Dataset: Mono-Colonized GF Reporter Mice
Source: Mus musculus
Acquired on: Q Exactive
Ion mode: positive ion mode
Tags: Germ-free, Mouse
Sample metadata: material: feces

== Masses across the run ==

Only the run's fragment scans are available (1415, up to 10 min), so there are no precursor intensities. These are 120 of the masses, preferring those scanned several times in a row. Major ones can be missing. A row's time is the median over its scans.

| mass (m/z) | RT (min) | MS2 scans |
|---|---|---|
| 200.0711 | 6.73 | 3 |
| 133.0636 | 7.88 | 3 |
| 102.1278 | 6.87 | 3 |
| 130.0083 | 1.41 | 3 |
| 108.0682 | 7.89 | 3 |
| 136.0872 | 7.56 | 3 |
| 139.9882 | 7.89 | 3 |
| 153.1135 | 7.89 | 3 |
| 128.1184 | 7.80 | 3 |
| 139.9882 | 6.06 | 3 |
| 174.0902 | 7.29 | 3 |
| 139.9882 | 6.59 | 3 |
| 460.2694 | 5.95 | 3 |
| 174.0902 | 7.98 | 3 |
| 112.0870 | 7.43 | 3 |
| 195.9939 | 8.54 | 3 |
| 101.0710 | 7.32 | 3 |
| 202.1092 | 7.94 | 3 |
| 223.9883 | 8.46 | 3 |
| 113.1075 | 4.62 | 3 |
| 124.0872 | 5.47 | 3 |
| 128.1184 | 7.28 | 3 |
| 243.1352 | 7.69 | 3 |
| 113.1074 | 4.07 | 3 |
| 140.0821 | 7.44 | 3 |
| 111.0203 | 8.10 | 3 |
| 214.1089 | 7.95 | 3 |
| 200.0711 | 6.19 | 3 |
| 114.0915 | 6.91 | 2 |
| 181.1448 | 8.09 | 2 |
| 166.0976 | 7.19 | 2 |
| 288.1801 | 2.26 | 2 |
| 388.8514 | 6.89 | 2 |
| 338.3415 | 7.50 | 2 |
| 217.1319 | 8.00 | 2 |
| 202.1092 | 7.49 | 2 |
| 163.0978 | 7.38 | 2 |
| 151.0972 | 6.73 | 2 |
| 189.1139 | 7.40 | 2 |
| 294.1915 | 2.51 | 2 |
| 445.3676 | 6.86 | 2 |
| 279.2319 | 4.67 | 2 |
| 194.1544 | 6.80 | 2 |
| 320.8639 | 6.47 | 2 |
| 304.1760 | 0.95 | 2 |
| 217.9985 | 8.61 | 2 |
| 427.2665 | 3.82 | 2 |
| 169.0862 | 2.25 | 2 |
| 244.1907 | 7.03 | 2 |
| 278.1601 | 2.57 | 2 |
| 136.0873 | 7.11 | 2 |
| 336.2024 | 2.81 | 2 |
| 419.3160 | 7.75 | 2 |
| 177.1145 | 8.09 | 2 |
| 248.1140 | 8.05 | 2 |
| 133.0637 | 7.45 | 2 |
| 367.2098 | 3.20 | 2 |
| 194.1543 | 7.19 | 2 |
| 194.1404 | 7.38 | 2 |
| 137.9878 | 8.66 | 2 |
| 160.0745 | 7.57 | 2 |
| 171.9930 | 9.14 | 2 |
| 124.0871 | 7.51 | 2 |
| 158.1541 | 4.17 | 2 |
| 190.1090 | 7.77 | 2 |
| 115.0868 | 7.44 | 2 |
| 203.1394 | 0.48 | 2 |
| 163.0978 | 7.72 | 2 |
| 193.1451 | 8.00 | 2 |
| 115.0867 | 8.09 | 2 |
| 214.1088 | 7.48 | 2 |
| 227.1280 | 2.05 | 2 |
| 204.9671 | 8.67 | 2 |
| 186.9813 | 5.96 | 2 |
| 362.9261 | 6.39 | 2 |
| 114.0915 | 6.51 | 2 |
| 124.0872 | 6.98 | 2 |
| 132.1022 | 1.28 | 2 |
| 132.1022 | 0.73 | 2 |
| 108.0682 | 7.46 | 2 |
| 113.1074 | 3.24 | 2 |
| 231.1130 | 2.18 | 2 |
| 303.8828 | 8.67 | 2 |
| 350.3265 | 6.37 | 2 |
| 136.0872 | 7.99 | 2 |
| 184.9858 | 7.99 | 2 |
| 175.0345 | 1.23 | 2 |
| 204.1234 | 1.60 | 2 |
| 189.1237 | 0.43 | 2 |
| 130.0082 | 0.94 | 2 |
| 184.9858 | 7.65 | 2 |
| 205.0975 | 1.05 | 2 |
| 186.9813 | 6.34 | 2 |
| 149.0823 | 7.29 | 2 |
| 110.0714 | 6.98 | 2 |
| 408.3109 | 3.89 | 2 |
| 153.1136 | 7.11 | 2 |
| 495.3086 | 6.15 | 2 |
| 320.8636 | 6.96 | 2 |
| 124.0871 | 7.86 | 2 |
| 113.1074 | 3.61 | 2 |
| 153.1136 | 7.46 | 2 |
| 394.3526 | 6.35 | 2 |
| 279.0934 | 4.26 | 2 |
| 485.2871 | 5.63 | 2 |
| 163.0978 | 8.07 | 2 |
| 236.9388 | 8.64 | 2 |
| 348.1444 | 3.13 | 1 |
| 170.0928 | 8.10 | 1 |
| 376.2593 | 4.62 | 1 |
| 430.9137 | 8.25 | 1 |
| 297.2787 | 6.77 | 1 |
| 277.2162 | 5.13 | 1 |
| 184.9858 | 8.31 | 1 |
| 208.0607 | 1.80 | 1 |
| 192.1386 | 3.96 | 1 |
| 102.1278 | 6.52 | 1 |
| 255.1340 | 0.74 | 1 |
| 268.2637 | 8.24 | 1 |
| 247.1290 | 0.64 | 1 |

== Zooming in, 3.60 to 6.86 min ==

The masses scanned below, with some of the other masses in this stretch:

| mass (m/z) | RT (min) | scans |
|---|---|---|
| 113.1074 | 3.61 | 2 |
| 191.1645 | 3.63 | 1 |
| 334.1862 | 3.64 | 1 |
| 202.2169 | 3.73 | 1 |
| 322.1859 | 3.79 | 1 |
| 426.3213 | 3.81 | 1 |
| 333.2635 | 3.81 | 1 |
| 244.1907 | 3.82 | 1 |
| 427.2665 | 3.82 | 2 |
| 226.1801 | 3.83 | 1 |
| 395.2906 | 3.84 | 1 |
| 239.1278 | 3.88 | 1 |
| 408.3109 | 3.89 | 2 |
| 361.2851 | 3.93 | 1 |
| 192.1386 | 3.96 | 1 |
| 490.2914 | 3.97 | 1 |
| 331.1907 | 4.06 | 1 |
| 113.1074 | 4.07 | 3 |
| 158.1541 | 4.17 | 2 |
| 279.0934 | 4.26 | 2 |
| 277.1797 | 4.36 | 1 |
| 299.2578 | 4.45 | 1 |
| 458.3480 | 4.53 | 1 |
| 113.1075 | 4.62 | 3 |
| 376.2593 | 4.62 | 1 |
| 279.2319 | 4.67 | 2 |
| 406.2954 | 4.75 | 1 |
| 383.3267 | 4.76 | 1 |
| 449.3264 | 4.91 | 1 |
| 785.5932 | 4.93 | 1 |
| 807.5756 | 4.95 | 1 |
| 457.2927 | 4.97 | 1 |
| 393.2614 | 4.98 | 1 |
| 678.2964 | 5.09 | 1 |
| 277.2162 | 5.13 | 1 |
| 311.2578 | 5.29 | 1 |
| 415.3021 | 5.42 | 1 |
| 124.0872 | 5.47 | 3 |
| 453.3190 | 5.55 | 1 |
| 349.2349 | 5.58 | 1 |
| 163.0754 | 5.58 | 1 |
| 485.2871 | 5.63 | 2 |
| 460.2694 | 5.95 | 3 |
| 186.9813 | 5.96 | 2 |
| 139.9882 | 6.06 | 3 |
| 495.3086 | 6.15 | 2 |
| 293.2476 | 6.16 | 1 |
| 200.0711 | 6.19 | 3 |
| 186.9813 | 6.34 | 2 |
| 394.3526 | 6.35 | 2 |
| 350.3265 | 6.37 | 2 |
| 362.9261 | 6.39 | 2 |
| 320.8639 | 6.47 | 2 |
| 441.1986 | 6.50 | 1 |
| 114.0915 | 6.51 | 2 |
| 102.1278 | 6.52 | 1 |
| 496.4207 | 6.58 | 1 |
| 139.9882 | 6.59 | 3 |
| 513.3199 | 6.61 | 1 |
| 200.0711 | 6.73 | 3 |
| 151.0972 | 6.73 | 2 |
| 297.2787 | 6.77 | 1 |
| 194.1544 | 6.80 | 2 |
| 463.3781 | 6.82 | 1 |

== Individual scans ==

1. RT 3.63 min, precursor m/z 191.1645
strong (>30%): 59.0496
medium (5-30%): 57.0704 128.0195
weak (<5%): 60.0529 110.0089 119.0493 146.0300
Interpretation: Likely formula C10H22O3 ([M+H]+, ion C10H23O3+). (p = 0.91). Likely class: Organooxygen compounds.
Assigned peaks:
59.0496: C3H7O+
57.0704: C4H9+
Candidates for C10H22O3 [M+H]+, with the chance of each:
1-(1-butoxypropan-2-yloxy)propan-2-ol, CCCCOCC(C)OCC(C)O: 27%
2-(2-butoxypropoxy)propan-1-ol, CCCCOC(C)COC(C)CO: 5%
3-(3-butoxypropoxy)propan-1-ol, CCCCOCCCOCCCO (in silico): 3%
1-(2-butoxypropoxy)propan-2-ol, CCCCOC(C)COCC(C)O: 3%
not listed: 62%

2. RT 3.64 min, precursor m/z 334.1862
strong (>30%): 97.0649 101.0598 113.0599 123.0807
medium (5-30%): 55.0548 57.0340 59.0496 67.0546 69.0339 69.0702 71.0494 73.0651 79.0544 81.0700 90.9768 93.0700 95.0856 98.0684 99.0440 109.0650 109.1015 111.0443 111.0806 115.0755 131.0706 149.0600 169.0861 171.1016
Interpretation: Ion formula C15H28NO7+; adduct and structure open. (p = 0.97).
Assigned peaks:
171.1016: C9H15O3+
169.0861: C9H13O3+
149.0600: C9H9O2+
131.0706: C6H11O3+
123.0807: C8H11O+
115.0755: C6H11O2+
113.0599: C6H9O2+
111.0806: C7H11O+
111.0443: C6H7O2+
109.1015: C8H13+
109.0650: C7H9O+
101.0598: C5H9O2+
99.0440: C5H7O2+
97.0649: C6H9O+
95.0856: C7H11+
93.0700: C7H9+
81.0700: C6H9+
79.0544: C6H7+
73.0651: C4H9O+
71.0494: C4H7O+
69.0702: C5H9+
69.0339: C4H5O+
67.0546: C5H7+
59.0496: C3H7O+
57.0340: C3H5O+
55.0548: C4H7+

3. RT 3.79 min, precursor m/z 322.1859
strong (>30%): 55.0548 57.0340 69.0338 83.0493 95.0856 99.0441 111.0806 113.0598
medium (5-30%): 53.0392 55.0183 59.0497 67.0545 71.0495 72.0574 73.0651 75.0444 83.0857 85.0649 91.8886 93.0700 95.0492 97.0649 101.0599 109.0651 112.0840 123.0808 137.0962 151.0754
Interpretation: Likely formula C14H24O7 ([M+NH4]+, ion C14H28NO7+). (p = 0.96).
Assigned peaks:
151.0754: C9H11O2+
137.0962: C9H13O+
123.0808: C8H11O+
113.0598: C6H9O2+
111.0806: C7H11O+
109.0651: C7H9O+
101.0599: C5H9O2+
99.0441: C5H7O2+
97.0649: C6H9O+
95.0856: C7H11+
95.0492: C6H7O+
93.0700: C7H9+
85.0649: C5H9O+
83.0857: C6H11+
83.0493: C5H7O+
75.0444: C3H7O2+
73.0651: C4H9O+
71.0495: C4H7O+
69.0338: C4H5O+
67.0545: C5H7+
59.0497: C3H7O+
57.0340: C3H5O+
55.0548: C4H7+
55.0183: C3H3O+
53.0392: C4H5+
Candidates for C14H24O7 [M+NH4]+, with the chance of each:
OCC(COCC1CO1)(COCC1CO1)COCC1CO1: 7%
1,2,4-tris(oxiran-2-ylmethoxy)pentan-3-ol, CC(OCC1CO1)C(O)C(COCC1CO1)OCC1CO1: 3%
not listed: 90%

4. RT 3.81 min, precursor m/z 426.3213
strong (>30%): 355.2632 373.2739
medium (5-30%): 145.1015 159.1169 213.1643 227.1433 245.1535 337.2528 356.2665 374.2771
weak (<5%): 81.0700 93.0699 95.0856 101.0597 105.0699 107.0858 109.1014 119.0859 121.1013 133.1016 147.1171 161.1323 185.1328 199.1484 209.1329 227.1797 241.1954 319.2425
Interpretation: C24H40O5, seen as [M+NH4]+. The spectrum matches cholic acid, CC(CCC(=O)O)C1CCC2C3C(O)CC4CC(O)CCC4(C)C3CC(O)C12C (MSI level 2).
Assigned peaks:
373.2739: C24H37O3+ (loss of 2 H2O + NH3)
355.2632: C24H35O2+
337.2528: C24H33O+
227.1797: C17H23+
227.1433: C16H19O+
213.1643: C16H21+
209.1329: C16H17+
199.1484: C15H19+
185.1328: C14H17+
161.1323: C12H17+
159.1169: C12H15+
147.1171: C11H15+
145.1015: C11H13+
133.1016: C10H13+
121.1013: C9H13+
119.0859: C9H11+
107.0858: C8H11+
105.0699: C8H9+
101.0597: C5H9O2+
95.0856: C7H11+
93.0699: C7H9+
81.0700: C6H9+

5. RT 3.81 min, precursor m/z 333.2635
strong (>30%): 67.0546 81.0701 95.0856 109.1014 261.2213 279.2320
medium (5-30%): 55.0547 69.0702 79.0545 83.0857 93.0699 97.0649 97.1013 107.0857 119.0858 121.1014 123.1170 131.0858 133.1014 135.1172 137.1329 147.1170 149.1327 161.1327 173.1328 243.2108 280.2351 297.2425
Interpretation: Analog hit: 13,14-dihydro Prostaglandin F1-alpha | CCCCCC(O)CCC1C(O)CC(O)C1CCCCCCC(=O)O | [M+H]+ | delta -26.0157 | -C2H2. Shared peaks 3, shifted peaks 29. Likely C18H36O5, observed as [M+H]+. Reads as C2H2 fewer. The link is tentative.
Assigned peaks:
297.2425: C18H33O3+ (loss of 2 H2O)
279.2320: C18H31O2+ (loss of 3 H2O)
261.2213: C18H29O+
243.2108: C18H27+
173.1328: C13H17+
161.1327: C12H17+
149.1327: C11H17+
147.1170: C11H15+
137.1329: C10H17+
135.1172: C10H15+
133.1014: C10H13+
131.0858: C10H11+
123.1170: C9H15+
121.1014: C9H13+
119.0858: C9H11+
109.1014: C8H13+
107.0857: C8H11+
97.1013: C7H13+
95.0856: C7H11+
93.0699: C7H9+
83.0857: C6H11+
81.0701: C6H9+
79.0545: C6H7+
69.0702: C5H9+
67.0546: C5H7+
55.0547: C4H7+

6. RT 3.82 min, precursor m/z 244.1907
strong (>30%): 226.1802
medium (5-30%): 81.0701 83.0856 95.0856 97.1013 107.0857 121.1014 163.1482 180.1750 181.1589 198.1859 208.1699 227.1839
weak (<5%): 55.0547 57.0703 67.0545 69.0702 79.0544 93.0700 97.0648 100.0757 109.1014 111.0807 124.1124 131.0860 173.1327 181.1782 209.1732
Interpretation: Likely formula C13H25NO3 ([M+H]+, ion C13H26NO3+). (p = 0.98). Likely class: Fatty Acyls.
Assigned peaks:
226.1802: C13H24NO2+ (loss of H2O)
208.1699: C13H22NO+ (loss of 2 H2O)
198.1859: C12H24NO+ (loss of CH2O2)
181.1589: C12H21O+ (loss of CH5NO2)
180.1750: C12H22N+ (loss of CH2O2 + H2O)
173.1327: C13H17+
163.1482: C12H19+
121.1014: C9H13+
107.0857: C8H11+
97.1013: C7H13+
97.0648: C6H9O+
95.0856: C7H11+
83.0856: C6H11+
81.0701: C6H9+
Candidates for C13H25NO3 [M+H]+, with the chance of each:
13-amino-13-oxotridecanoic acid, NC(=O)CCCCCCCCCCCC(=O)O (in silico): 21%
not listed: 79%

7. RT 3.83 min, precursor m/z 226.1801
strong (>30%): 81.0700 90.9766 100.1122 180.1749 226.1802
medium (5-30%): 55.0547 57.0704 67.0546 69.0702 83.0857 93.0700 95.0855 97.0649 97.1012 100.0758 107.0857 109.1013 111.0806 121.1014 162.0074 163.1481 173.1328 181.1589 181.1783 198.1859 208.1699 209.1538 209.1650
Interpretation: Comes out with scan 6, and the two masses fit one molecule, C13H25NO3, as [M+H]+ there and [M+H-H2O]+ here. That would make the ion C13H24NO2+.
Assigned peaks:
226.1802: C13H24NO2+ precursor
209.1538: C13H21O2+ (loss of NH3)
208.1699: C13H22NO+ (loss of H2O)
198.1859: C12H24NO+ (loss of CO)
181.1589: C12H21O+ (loss of CH3NO)
180.1749: C12H22N+ (loss of CH2O2)
173.1328: C13H17+ (loss of 2 H2O + NH3)
163.1481: C12H19+ (loss of CH5NO2)
121.1014: C9H13+
111.0806: C7H11O+
109.1013: C8H13+
107.0857: C8H11+
100.1122: C6H14N+
100.0758: C5H10NO+
97.1012: C7H13+
97.0649: C6H9O+
95.0855: C7H11+
93.0700: C7H9+
83.0857: C6H11+
81.0700: C6H9+
69.0702: C5H9+
67.0546: C5H7+
57.0704: C4H9+
55.0547: C4H7+
Candidates, with the chance of each:
13-amino-13-oxotridecanoic acid, NC(=O)CCCCCCCCCCCC(=O)O as [M+H-H2O]+ (in silico): 9%
azacyclotetradecane-2,14-dione, O=C1CCCCCCCCCCCC(=O)N1 as [M+H]+: 3%
12-(methylamino)-12-oxododecanoic acid, CNC(=O)CCCCCCCCCCC(=O)O as [M+H-H2O]+: 3%
not listed: 85%

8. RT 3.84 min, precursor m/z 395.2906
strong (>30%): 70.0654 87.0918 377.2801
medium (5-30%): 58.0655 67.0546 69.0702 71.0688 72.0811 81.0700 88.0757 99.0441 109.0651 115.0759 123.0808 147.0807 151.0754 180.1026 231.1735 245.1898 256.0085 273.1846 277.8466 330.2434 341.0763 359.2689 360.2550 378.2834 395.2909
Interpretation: Likely formula C22H38N2O4 ([M+H]+, ion C22H39N2O4+). (p = 0.81).
Assigned peaks:
395.2909: C22H39N2O4+ precursor
377.2801: C22H37N2O3+ (loss of H2O)
360.2550: C22H34NO3+ (loss of H2O + NH3)
359.2689: C22H35N2O2+ (loss of 2 H2O)
330.2434: C21H32NO2+
245.1898: C17H25O+
180.1026: C10H14NO2+
151.0754: C9H11O2+
147.0807: C10H11O+
123.0808: C8H11O+
115.0759: C6H11O2+
109.0651: C7H9O+
99.0441: C5H7O2+
88.0757: C4H10NO+
87.0918: C4H11N2+
81.0700: C6H9+
72.0811: C4H10N+
70.0654: C4H8N+
69.0702: C5H9+
67.0546: C5H7+
58.0655: C3H8N+

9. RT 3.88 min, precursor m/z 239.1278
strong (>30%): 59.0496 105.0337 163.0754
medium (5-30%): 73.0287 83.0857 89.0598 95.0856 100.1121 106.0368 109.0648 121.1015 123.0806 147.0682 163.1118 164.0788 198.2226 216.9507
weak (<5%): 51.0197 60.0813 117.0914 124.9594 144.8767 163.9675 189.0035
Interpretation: Likely formula C13H18O4 ([M+H]+, ion C13H19O4+). (p = 0.94).
Assigned peaks:
163.1118: C11H15O+ (loss of C2H4O3)
163.0754: C10H11O2+ (loss of C3H8O2)
123.0806: C8H11O+
121.1015: C9H13+
117.0914: C6H13O2+
109.0648: C7H9O+
105.0337: C7H5O+
95.0856: C7H11+
89.0598: C4H9O2+
83.0857: C6H11+
73.0287: C3H5O2+
59.0496: C3H7O+
Candidates for C13H18O4 [M+H]+, with the chance of each:
2-[2-(2-methoxyethoxy)ethoxy]-1-phenylethanone, COCCOCCOCC(=O)c1ccccc1: 14%
1-(2-hydroxypropoxy)propan-2-yl benzoate, CC(O)COCC(C)OC(=O)c1ccccc1: 9%
not listed: 77%

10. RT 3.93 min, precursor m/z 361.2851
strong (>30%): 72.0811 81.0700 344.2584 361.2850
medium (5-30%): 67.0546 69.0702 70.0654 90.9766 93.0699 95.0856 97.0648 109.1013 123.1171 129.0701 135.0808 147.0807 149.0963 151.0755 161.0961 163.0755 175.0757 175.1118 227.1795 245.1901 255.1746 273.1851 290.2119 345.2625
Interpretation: Ion formula C22H37N2O2+; adduct and structure open. (p = 0.99).
Assigned peaks:
361.2850: C22H37N2O2+ precursor
344.2584: C22H34NO2+ (loss of NH3)
290.2119: C18H28NO2+ (loss of C4H9N)
273.1851: C18H25O2+ (loss of C4H12N2)
245.1901: C17H25O+
227.1795: C17H23+
175.1118: C12H15O+
175.0757: C11H11O2+
163.0755: C10H11O2+
161.0961: C11H13O+
151.0755: C9H11O2+
149.0963: C10H13O+
147.0807: C10H11O+
135.0808: C9H11O+
129.0701: C10H9+
123.1171: C9H15+
109.1013: C8H13+
97.0648: C6H9O+
95.0856: C7H11+
93.0699: C7H9+
81.0700: C6H9+
72.0811: C4H10N+
70.0654: C4H8N+
69.0702: C5H9+
67.0546: C5H7+

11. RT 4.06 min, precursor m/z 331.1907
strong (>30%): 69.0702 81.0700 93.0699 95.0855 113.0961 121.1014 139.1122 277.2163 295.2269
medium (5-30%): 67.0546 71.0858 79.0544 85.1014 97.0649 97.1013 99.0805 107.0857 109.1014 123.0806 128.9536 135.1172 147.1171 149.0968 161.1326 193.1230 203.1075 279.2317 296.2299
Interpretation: Ion formula C20H27O4+; adduct and structure open. (p = 0.99).
Assigned peaks:
203.1075: C13H15O2+
193.1230: C12H17O2+
161.1326: C12H17+
149.0968: C10H13O+
147.1171: C11H15+
139.1122: C9H15O+
135.1172: C10H15+
123.0806: C8H11O+
121.1014: C9H13+
113.0961: C7H13O+
109.1014: C8H13+
107.0857: C8H11+
99.0805: C6H11O+
97.1013: C7H13+
97.0649: C6H9O+
95.0855: C7H11+
93.0699: C7H9+
85.1014: C6H13+
81.0700: C6H9+
79.0544: C6H7+
71.0858: C5H11+
69.0702: C5H9+
67.0546: C5H7+

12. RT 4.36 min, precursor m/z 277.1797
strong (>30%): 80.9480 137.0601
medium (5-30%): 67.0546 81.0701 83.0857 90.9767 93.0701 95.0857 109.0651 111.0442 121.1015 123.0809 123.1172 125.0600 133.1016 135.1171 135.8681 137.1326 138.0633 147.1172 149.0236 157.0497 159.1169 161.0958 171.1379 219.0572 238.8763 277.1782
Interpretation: Ion formula C17H25O3+; adduct and structure open. (p = 1.00).
Assigned peaks:
277.1782: C17H25O3+ precursor
171.1379: C10H19O2+
161.0958: C11H13O+
159.1169: C12H15+
149.0236: C8H5O3+
147.1172: C11H15+
137.1326: C10H17+
137.0601: C8H9O2+
135.1171: C10H15+
133.1016: C10H13+
125.0600: C7H9O2+
123.1172: C9H15+
123.0809: C8H11O+
121.1015: C9H13+
111.0442: C6H7O2+
109.0651: C7H9O+
95.0857: C7H11+
93.0701: C7H9+
83.0857: C6H11+
81.0701: C6H9+
67.0546: C5H7+
Candidates for C17H24O3 [M+H]+, with the chance of each:
shogaol, CCCCCC=CC(=O)CCc1ccc(O)c(OC)c1: 22%
not listed: 78%

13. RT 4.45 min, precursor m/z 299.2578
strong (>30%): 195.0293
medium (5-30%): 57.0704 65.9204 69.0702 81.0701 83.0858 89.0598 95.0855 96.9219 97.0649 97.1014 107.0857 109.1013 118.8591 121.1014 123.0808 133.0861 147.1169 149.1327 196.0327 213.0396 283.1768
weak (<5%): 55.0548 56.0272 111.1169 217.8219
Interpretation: Ion formula probably C18H35O3+. (p = 0.84).
Assigned peaks:
149.1327: C11H17+
147.1169: C11H15+
123.0808: C8H11O+
121.1014: C9H13+
111.1169: C8H15+
109.1013: C8H13+
107.0857: C8H11+
97.1014: C7H13+
97.0649: C6H9O+
95.0855: C7H11+
83.0858: C6H11+
81.0701: C6H9+
69.0702: C5H9+
57.0704: C4H9+
Candidates, with the chance of each:
FA 18:1+1O, CCCCCCCCC1OC1CCCCCCCC(=O)O as [M+H]+: 26%
12-Oxooctadecanoic acid, CCCCCCC(=O)CCCCCCCCCCC(=O)O as [M+H]+: 9%
9,10-Dihydroxystearic acid, CCCCCCCCC(O)C(O)CCCCCCCC(=O)O as [M+H-H2O]+: 4%
not listed: 61%

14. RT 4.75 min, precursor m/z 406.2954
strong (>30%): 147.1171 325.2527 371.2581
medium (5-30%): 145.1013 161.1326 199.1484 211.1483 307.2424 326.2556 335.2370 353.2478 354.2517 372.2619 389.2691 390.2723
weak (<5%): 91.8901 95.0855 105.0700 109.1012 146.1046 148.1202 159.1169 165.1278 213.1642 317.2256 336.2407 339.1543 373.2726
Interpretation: Likely formula C24H36O4 ([M+NH4]+, ion C24H40NO4+). (p = 0.98). Likely class: Steroids and steroid derivatives.
Assigned peaks:
389.2691: C24H37O4+ (loss of NH3)
371.2581: C24H35O3+ (loss of H2O + NH3)
353.2478: C24H33O2+ (loss of 2 H2O + NH3)
335.2370: C24H31O+
325.2527: C23H33O+
307.2424: C23H31+
213.1642: C16H21+
211.1483: C16H19+
199.1484: C15H19+
165.1278: C11H17O+
161.1326: C12H17+
147.1171: C11H15+
145.1013: C11H13+
Candidates for C24H36O4 [M+NH4]+, with the chance of each:
3,12-Diketocholanic acid, CC(CCC(=O)O)C1CCC2C3CCC4CC(=O)CCC4(C)C3CC(=O)C12C: 45%
3,7-Diketocholanic acid, CC(CCC(=O)O)C1CCC2C3C(=O)CC4CC(=O)CCC4(C)C3CCC12C: 7%
not listed: 48%

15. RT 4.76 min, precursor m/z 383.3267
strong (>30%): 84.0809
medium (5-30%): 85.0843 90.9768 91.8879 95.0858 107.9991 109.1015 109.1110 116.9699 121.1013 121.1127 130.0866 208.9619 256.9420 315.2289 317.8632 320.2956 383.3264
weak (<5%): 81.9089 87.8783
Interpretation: Likely formula C22H42N2O3 ([M+H]+, ion C22H43N2O3+). (p = 0.85). Likely class: Carboxylic acids and derivatives.
Assigned peaks:
383.3264: C22H43N2O3+ precursor
320.2956: C21H38NO+ (loss of CH5NO2)
130.0866: C6H12NO2+
121.1013: C9H13+
109.1015: C8H13+
95.0858: C7H11+
84.0809: C5H10N+

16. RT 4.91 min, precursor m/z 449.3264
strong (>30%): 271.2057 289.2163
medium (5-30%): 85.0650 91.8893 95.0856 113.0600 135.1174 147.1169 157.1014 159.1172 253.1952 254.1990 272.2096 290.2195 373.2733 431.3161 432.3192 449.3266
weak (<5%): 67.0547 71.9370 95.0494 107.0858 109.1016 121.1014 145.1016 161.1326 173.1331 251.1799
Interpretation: Ion formula C27H45O5+; adduct and structure open. (p = 1.00). Likely class: Steroids and steroid derivatives.
Assigned peaks:
449.3266: C27H45O5+ precursor
431.3161: C27H43O4+ (loss of H2O)
373.2733: C24H37O3+ (loss of C3H8O2)
289.2163: C19H29O2+
271.2057: C19H27O+
159.1172: C12H15+
157.1014: C12H13+
147.1169: C11H15+
145.1016: C11H13+
135.1174: C10H15+
121.1014: C9H13+
113.0600: C6H9O2+
109.1016: C8H13+
107.0858: C8H11+
95.0856: C7H11+
85.0650: C5H9O+

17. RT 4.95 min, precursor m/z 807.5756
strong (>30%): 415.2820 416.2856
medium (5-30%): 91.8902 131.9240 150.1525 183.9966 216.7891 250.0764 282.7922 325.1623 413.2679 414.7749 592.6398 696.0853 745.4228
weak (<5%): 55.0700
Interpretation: Ion formula probably C48H80NaO8+. (p = 0.89).
Assigned peaks:
415.2820: C24H40NaO4+
325.1623: C15H26NaO6+

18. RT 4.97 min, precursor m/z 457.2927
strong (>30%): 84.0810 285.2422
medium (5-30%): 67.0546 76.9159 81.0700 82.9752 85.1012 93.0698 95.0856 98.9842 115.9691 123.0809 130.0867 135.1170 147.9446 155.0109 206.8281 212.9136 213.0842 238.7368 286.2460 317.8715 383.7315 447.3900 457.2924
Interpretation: Small ions: 135.1170 C10H15+, 130.0867 C6H12NO2+, 123.0809 C8H11O+, 95.0856 C7H11+, 93.0698 C7H9+, 85.1012 C6H13+, 84.0810 C5H10N+, 81.0700 C6H9+, 67.0546 C5H7+. No formula scored well. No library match.

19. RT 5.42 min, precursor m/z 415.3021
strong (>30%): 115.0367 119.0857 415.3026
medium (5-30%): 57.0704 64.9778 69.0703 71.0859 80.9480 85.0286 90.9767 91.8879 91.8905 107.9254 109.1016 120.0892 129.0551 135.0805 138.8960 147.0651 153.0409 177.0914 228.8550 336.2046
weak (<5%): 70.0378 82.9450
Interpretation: Small ions: 135.0805 C9H11O+, 129.0551 C6H9O3+, 119.0857 C9H11+, 109.1016 C8H13+, 85.0286 C4H5O2+, 71.0859 C5H11+, 69.0703 C5H9+, 57.0704 C4H9+. No formula scored well. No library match.

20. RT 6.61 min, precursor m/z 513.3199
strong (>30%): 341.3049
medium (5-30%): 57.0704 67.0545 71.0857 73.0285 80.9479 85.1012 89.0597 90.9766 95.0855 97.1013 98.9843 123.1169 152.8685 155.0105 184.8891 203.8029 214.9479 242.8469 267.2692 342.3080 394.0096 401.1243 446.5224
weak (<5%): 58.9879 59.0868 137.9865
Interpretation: Tentatively the lipid LPG 18:0 (C24H49O9P, [M+H]+). (p = 0.51).
Assigned peaks:
341.3049: C21H41O3+
267.2692: C18H35O+
155.0105: C3H8O5P+
123.1169: C9H15+
98.9843: H4O4P+
97.1013: C7H13+
95.0855: C7H11+
89.0597: C4H9O2+
85.1012: C6H13+
73.0285: C3H5O2+
71.0857: C5H11+
67.0545: C5H7+
57.0704: C4H9+

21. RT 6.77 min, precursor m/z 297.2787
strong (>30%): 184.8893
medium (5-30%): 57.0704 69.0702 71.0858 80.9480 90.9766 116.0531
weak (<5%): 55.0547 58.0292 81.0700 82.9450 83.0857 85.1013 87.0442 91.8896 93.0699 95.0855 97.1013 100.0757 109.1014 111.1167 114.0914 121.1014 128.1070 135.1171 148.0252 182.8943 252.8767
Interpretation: Ion formula probably C19H37O2+. The call may need more than this one scan. Much of the strong signal is not assigned to this ion.

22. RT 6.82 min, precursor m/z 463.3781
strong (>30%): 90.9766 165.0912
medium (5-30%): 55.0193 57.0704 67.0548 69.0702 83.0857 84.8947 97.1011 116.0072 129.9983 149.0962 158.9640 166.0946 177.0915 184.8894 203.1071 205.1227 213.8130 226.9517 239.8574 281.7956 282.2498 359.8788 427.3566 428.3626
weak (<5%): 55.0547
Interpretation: [M+H]+ of C29H50O4; a weak lead is Cc1c(C)c2c(c(C)c1O)CCC(C)(CCCC(C)CCCC(C)(O)CCCC(C)(C)O)O2 or something close to it. (p = 0.52).
Assigned peaks:
427.3566: C29H47O2+ (loss of 2 H2O)
205.1227: C13H17O2+
203.1071: C13H15O2+
177.0915: C11H13O2+
165.0912: C10H13O2+
149.0962: C10H13O+
97.1011: C7H13+
83.0857: C6H11+
69.0702: C5H9+
67.0548: C5H7+
57.0704: C4H9+
55.0547: C4H7+
Candidates for C29H50O4 [M+H]+, with the chance of each:
Cc1c(C)c2c(c(C)c1O)CCC(C)(CCCC(C)CCCC(C)(O)CCCC(C)(C)O)O2: 39%
Cc1c(C)c2c(c(C)c1O)CCC(C)(CCCC(C)CC(O)CC(C)CCCC(C)(C)O)O2: 6%
not listed: 55%

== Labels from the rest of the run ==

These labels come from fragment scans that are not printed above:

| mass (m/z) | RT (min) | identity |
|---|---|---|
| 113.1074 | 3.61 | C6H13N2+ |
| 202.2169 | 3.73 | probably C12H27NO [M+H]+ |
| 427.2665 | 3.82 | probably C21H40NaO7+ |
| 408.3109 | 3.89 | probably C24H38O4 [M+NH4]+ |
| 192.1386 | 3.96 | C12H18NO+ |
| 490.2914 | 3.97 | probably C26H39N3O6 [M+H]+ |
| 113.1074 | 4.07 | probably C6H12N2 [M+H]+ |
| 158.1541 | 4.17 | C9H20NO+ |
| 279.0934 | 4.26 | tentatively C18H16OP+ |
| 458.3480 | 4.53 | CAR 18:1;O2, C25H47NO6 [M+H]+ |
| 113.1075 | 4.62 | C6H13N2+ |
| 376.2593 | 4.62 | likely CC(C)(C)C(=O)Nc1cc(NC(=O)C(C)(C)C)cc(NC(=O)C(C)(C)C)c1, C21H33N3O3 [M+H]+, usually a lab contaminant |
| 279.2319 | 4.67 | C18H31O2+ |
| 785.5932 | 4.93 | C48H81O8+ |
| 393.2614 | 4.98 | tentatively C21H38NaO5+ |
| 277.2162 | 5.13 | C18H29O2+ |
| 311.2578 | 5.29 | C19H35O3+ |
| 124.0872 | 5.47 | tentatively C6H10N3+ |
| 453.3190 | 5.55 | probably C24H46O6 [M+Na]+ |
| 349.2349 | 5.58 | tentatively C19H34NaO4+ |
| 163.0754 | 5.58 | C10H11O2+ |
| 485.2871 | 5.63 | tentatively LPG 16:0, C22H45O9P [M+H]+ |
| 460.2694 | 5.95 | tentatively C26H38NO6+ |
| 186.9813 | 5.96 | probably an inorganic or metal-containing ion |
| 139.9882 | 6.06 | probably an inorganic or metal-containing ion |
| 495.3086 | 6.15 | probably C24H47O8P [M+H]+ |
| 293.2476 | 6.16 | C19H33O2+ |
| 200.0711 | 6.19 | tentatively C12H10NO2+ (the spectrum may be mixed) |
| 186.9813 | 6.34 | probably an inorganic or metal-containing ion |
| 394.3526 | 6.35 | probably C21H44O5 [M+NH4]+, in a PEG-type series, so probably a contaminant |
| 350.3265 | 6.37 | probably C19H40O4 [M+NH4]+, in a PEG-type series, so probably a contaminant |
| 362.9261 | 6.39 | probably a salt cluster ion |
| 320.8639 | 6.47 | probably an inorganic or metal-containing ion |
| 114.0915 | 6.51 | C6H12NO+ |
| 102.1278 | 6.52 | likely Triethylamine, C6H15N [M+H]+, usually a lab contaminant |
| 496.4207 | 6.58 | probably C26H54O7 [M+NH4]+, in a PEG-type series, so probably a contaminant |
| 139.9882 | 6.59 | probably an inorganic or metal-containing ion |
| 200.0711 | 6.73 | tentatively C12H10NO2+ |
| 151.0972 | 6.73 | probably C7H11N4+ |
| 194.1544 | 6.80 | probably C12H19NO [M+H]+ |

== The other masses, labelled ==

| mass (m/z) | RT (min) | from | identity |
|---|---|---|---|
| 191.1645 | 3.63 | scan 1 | probably C10H22O3 [M+H]+ |
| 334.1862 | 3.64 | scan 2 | C15H28NO7+ |
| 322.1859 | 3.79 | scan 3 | probably C14H24O7 [M+NH4]+ |
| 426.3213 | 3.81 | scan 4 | putatively cholic acid, C24H40O5 [M+NH4]+ |
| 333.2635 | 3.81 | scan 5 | probably C18H36O5 [M+H]+ |
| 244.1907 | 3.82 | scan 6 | probably C13H25NO3 [M+H]+ |
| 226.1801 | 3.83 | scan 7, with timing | probably [M+H-H2O]+ of the molecule that gives 244.1907 (C13H25NO3) |
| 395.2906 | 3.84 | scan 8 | probably C22H38N2O4 [M+H]+ |
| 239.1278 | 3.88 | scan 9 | probably C13H18O4 [M+H]+ |
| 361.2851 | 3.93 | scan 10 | C22H37N2O2+ |
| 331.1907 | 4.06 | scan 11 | C20H27O4+ |
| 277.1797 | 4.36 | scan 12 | C17H25O3+ |
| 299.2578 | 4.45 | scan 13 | tentatively C18H35O3+ |
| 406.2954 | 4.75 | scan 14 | probably C24H36O4 [M+NH4]+ |
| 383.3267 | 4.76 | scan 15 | probably C22H42N2O3 [M+H]+ |
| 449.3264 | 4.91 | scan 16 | C27H45O5+ |
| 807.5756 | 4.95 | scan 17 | tentatively C48H80NaO8+ |
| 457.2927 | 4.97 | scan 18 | unassigned |
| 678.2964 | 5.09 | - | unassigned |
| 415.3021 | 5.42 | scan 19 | unassigned |
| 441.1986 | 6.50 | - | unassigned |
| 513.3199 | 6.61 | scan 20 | tentatively LPG 18:0, C24H49O9P [M+H]+ |
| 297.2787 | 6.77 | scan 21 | tentatively C19H37O2+ (the spectrum may be mixed) |
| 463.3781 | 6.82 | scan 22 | tentatively Cc1c(C)c2c(c(C)c1O)CCC(C)(CCCC(C)CCCC(C)(O)CCCC(C)(C)O)O2 or an isomer, C29H50O4 [M+H]+ |

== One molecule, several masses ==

- At 3.82 min, 2 masses probably come from one molecule, C13H25NO3: 244.1907 [M+H]+ and 226.1801 [M+H-H2O]+.